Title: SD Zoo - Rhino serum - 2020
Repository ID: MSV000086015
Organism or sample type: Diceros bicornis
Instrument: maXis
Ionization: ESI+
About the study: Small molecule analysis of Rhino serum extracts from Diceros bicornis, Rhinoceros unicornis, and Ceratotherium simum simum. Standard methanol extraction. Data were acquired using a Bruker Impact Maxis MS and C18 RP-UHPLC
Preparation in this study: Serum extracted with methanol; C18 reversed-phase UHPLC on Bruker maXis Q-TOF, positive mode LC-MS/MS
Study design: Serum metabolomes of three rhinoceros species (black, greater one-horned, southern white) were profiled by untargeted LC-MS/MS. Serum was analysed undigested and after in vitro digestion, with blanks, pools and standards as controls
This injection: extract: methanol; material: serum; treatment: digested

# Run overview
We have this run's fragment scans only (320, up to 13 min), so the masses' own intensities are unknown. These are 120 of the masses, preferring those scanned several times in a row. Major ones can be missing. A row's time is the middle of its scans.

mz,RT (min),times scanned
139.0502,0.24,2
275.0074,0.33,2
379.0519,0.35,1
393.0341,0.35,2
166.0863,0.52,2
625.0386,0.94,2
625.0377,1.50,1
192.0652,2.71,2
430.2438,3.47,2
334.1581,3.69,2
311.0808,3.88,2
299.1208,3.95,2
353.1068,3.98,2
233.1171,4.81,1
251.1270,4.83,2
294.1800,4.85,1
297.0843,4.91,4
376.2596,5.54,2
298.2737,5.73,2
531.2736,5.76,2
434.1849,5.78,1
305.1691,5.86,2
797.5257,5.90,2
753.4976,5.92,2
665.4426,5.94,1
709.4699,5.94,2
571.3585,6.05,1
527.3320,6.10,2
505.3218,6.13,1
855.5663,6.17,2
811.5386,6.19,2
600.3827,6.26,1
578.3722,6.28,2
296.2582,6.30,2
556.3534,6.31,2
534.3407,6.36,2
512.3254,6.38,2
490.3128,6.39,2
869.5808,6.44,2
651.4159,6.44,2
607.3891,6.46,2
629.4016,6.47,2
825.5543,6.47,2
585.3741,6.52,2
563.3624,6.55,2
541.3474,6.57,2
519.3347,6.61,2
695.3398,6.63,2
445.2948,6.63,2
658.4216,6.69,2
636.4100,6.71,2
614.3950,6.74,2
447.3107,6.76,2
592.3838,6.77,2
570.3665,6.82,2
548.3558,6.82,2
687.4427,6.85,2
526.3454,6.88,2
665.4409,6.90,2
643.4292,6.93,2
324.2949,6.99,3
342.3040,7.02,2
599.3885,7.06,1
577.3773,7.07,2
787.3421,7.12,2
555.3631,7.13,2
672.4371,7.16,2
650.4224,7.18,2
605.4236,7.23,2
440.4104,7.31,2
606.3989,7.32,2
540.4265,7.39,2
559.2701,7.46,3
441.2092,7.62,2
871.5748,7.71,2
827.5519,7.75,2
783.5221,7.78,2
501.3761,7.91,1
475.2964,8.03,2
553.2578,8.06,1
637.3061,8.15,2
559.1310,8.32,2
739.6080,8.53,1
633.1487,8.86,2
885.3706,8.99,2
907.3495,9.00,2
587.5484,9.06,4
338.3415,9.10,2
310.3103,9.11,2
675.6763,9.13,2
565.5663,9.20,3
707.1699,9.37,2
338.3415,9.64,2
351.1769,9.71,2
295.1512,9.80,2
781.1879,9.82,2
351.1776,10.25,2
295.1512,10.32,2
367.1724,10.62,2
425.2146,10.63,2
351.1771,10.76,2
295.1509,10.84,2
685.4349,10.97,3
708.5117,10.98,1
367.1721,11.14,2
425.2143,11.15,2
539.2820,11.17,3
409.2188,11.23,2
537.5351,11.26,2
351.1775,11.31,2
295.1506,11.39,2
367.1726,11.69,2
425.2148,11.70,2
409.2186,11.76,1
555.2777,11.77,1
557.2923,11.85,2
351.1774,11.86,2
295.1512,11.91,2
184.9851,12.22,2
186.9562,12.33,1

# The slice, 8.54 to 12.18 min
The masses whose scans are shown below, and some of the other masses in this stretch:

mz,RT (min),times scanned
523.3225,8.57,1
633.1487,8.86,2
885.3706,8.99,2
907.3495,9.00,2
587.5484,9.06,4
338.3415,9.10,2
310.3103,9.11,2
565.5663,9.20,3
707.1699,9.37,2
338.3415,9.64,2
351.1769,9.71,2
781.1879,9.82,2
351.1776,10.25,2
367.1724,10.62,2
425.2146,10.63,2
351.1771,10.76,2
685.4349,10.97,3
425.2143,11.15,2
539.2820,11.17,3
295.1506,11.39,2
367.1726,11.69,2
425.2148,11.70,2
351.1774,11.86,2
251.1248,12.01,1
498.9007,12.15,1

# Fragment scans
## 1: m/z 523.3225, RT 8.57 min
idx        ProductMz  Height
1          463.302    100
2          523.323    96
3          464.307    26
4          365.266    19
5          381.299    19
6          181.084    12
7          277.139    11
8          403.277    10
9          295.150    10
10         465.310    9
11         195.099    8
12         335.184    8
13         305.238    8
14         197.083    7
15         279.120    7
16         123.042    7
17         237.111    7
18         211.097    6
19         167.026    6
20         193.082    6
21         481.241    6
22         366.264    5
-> Tentatively 2,3-diacetyloxypropyl 12-acetyloxyoctadecanoate, CCCCCCC(CCCCCCCCCCC(=O)OCC(COC(C)=O)OC(C)=O)OC(C)=O or a related isomer (C27H48O8, [M+Na]+). (p = 0.51).
Peaks: 123.042: C5H8NaO2+; 181.084: C8H14NaO3+; 195.099: C9H16NaO3+; 211.097: C11H15O4+; 279.120: C13H20NaO5+; 335.184: C17H28NaO5+; 365.266: C20H38NaO4+; 463.302: C25H44NaO6+ loss of C2H4O2; 523.323: precursor
Structure candidates for C27H48O8 [M+Na]+, most likely first: 2,3-diacetyloxypropyl 12-acetyloxyoctadecanoate, CCCCCCC(CCCCCCCCCCC(=O)OCC(COC(C)=O)OC(C)=O)OC(C)=O 37%; 1,3-diacetyloxypropan-2-yl 12-acetyloxyoctadecanoate, CCCCCCC(CCCCCCCCCCC(=O)OC(COC(C)=O)COC(C)=O)OC(C)=O 7%; CCCCCCCC(CCCCCCCCCC(=O)OCC(COC(C)=O)OC(C)=O)OC(C)=O 6%; 2,3-diacetyloxypropyl 3-acetyloxyoctadecanoate, CCCCCCCCCCCCCCCC(CC(=O)OCC(COC(C)=O)OC(C)=O)OC(C)=O 3%; none of these 47%

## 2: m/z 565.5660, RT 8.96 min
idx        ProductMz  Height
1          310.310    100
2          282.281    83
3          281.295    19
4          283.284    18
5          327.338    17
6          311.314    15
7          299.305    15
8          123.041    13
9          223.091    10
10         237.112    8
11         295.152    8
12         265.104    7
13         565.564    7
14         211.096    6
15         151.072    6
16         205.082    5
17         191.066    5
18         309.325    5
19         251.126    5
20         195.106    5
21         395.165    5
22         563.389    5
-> Likely N-[2-(hexadecanoylamino)ethyl]octadecanamide, CCCCCCCCCCCCCCCCCC(=O)NCCNC(=O)CCCCCCCCCCCCCCC or a close isomer (C36H72N2O2, [M+H]+). (p = 0.74). Likely class: Fatty Acyls. A better scan would help confirm this.
Peaks: 281.295: C18H37N2+; 299.305: C18H39N2O+; 310.310: C20H40NO+; 327.338: C20H43N2O+; 565.564: precursor

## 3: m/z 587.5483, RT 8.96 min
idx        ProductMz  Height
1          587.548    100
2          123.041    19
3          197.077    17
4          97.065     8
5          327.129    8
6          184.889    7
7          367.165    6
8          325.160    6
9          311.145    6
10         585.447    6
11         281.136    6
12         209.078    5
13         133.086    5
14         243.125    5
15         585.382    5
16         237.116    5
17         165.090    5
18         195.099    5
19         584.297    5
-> Ion formula probably C36H72N2NaO2+. Another ion of the same compound would help confirm this.

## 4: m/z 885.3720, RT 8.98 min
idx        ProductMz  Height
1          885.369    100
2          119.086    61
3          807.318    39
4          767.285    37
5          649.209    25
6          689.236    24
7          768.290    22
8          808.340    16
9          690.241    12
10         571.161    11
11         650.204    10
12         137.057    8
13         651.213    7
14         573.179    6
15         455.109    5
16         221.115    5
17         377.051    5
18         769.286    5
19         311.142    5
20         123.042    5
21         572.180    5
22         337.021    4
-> Tentatively CC(C)(c1ccccc1)c1ccc(OP2(=O)OCC3(CO2)COP(=O)(Oc2ccc(C(C)(C)c4ccccc4)cc2C(C)(C)c2ccccc2)OC3)c(C(C)(C)c2ccccc2)c1 (C53H58O8P2, [M+H]+). (p = 0.51).
Peaks: 119.086: C9H11+; 571.161: C36H29O3P2+; 573.179: C29H35O8P2+; 767.285: C51H45O3P2+; 768.290: C51H46O3P2+•; 807.318: C47H53O8P2+ loss of C6H6; 885.369: precursor
Structure candidates for C53H58O8P2 [M+H]+, most likely first: CC(C)(c1ccccc1)c1ccc(OP2(=O)OCC3(CO2)COP(=O)(Oc2ccc(C(C)(C)c4ccccc4)cc2C(C)(C)c2ccccc2)OC3)c(C(C)(C)c2ccccc2)c1 51%; none of these 49%

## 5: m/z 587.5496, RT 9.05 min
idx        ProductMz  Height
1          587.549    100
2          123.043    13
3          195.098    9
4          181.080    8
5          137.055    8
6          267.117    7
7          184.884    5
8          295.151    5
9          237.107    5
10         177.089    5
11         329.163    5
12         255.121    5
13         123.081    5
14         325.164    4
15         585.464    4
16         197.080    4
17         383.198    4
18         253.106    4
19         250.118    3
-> Ion formula probably C36H72N2NaO2+. Another ion of the same compound would help confirm this.

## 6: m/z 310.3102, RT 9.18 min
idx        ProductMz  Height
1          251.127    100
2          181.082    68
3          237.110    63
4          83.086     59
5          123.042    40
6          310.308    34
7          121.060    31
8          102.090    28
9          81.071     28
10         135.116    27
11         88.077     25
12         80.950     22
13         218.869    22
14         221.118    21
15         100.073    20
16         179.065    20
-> Ion formula probably C20H40NO+. A better scan would help confirm this. Some main peaks are unassigned, so the spectrum may be mixed.

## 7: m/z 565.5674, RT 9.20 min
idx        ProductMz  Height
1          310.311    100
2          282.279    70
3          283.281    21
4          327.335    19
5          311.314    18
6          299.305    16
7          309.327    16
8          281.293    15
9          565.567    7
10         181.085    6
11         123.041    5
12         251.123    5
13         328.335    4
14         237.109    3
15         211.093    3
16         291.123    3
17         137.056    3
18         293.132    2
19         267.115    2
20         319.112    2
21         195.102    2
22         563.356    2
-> Tentatively N-[2-(hexadecanoylamino)ethyl]octadecanamide, CCCCCCCCCCCCCCCCCC(=O)NCCNC(=O)CCCCCCCCCCCCCCC or a related isomer (C36H72N2O2, [M+H]+). A better scan would help confirm this. (p = 0.56).
Peaks: 282.279: C18H36NO+; 299.305: C18H39N2O+; 309.327: C20H41N2+; 310.311: C20H40NO+; 565.567: precursor

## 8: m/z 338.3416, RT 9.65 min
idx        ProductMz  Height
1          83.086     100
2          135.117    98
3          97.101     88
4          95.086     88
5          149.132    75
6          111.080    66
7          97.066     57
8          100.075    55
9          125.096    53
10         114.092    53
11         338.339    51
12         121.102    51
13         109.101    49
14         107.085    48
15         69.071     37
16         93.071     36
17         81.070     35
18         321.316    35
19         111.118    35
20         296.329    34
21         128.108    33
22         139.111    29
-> Mass differences fit NH3 to 321.316. Ranked ion formulas (unconfirmed): C22H44NO+ 0.87. Top candidate: [M+H]+ of C22H43NO. If C22H44NO+: fragment formulas: 321.316 C22H41O+, 149.132 C11H17+, 139.111 C9H15O+, 135.117 C10H15+, 128.108 C7H14NO+, 125.096 C8H13O+, 121.102 C9H13+, 114.092 C6H12NO+, 111.118 C8H15+, 111.080 C7H11O+, 109.101 C8H13+, 107.085 C8H11+, 100.075 C5H10NO+, 97.101 C7H13+, 97.066 C6H9O+, 95.086 C7H11+, 93.071 C7H9+, 83.086 C6H11+, 81.070 C6H9+. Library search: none.

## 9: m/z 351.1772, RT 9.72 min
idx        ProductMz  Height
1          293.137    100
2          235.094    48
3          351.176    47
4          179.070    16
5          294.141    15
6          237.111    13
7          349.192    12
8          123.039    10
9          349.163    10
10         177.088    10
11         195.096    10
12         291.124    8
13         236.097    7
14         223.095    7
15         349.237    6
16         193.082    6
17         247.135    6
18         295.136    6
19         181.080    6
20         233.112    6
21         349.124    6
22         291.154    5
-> Ion C17H28NaO6+, likely [M+Na]+ of C17H28O6; structure open. A better scan would help confirm this. (p = 0.82).
Peaks: 177.088: C9H14NaO2+; 179.070: C10H11O3+; 235.094: C11H16NaO4+; 237.111: C11H18NaO4+; 293.137: C14H22NaO5+ loss of C3H6O; 351.176: precursor

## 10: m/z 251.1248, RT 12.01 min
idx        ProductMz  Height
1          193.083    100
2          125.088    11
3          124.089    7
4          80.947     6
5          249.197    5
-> Ion formula probably C12H20NaO4+. (p = 0.89).
Peaks: 193.083: C9H14NaO3+ loss of C3H6O

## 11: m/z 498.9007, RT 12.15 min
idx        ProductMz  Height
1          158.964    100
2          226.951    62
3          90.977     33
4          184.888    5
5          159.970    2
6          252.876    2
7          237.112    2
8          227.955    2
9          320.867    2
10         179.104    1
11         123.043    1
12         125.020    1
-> Likely salt cluster ion. (p = 0.96)

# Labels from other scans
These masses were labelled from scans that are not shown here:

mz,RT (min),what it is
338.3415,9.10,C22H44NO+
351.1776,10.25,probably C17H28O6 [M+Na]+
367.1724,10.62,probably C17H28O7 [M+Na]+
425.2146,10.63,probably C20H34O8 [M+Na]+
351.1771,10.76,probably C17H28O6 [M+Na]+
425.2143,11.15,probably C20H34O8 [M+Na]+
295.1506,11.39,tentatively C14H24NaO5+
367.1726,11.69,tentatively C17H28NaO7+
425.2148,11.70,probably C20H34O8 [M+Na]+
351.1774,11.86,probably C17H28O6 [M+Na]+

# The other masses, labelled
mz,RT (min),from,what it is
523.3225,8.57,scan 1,"tentatively 2,3-diacetyloxypropyl 12-acetyloxyoctadecanoate or an isomer, C27H48O8 [M+Na]+"
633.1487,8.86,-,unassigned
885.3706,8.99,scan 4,"tentatively CC(C)(c1ccccc1)c1ccc(OP2(=O)OCC3(CO2)COP(=O)(Oc2ccc(C(C)(C)c4ccccc4)cc2C(C)(C)c2ccccc2)OC3)c(C(C)(C)c2ccccc2)c1, C53H58O8P2 [M+H]+, usually a lab contaminant"
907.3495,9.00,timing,"probably [M+Na]+ of the molecule that gives 885.3706 (C53H58O8P2), usually a lab contaminant"
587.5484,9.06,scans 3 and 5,tentatively C36H72N2NaO2+
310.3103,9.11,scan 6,tentatively C20H40NO+ (the spectrum may be mixed)
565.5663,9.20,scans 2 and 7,"likely N-[2-(hexadecanoylamino)ethyl]octadecanamide or an isomer, C36H72N2O2 [M+H]+, usually a lab contaminant"
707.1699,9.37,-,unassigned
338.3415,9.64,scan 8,unassigned
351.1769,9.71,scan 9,probably C17H28O6 [M+Na]+
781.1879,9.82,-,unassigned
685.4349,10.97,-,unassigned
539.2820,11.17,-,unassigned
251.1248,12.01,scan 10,tentatively C12H20NaO4+
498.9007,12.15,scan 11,probably a salt cluster ion

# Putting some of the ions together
- At 8.99 min, 2 masses probably come from one molecule, tentatively CC(C)(c1ccccc1)c1ccc(OP2(=O)OCC3(CO2)COP(=O)(Oc2ccc(C(C)(C)c4ccccc4)cc2C(C)(C)c2ccccc2)OC3)c(C(C)(C)c2ccccc2)c1 (C53H58O8P2), usually a lab contaminant: 885.3706 [M+H]+ and 907.3495 [M+Na]+.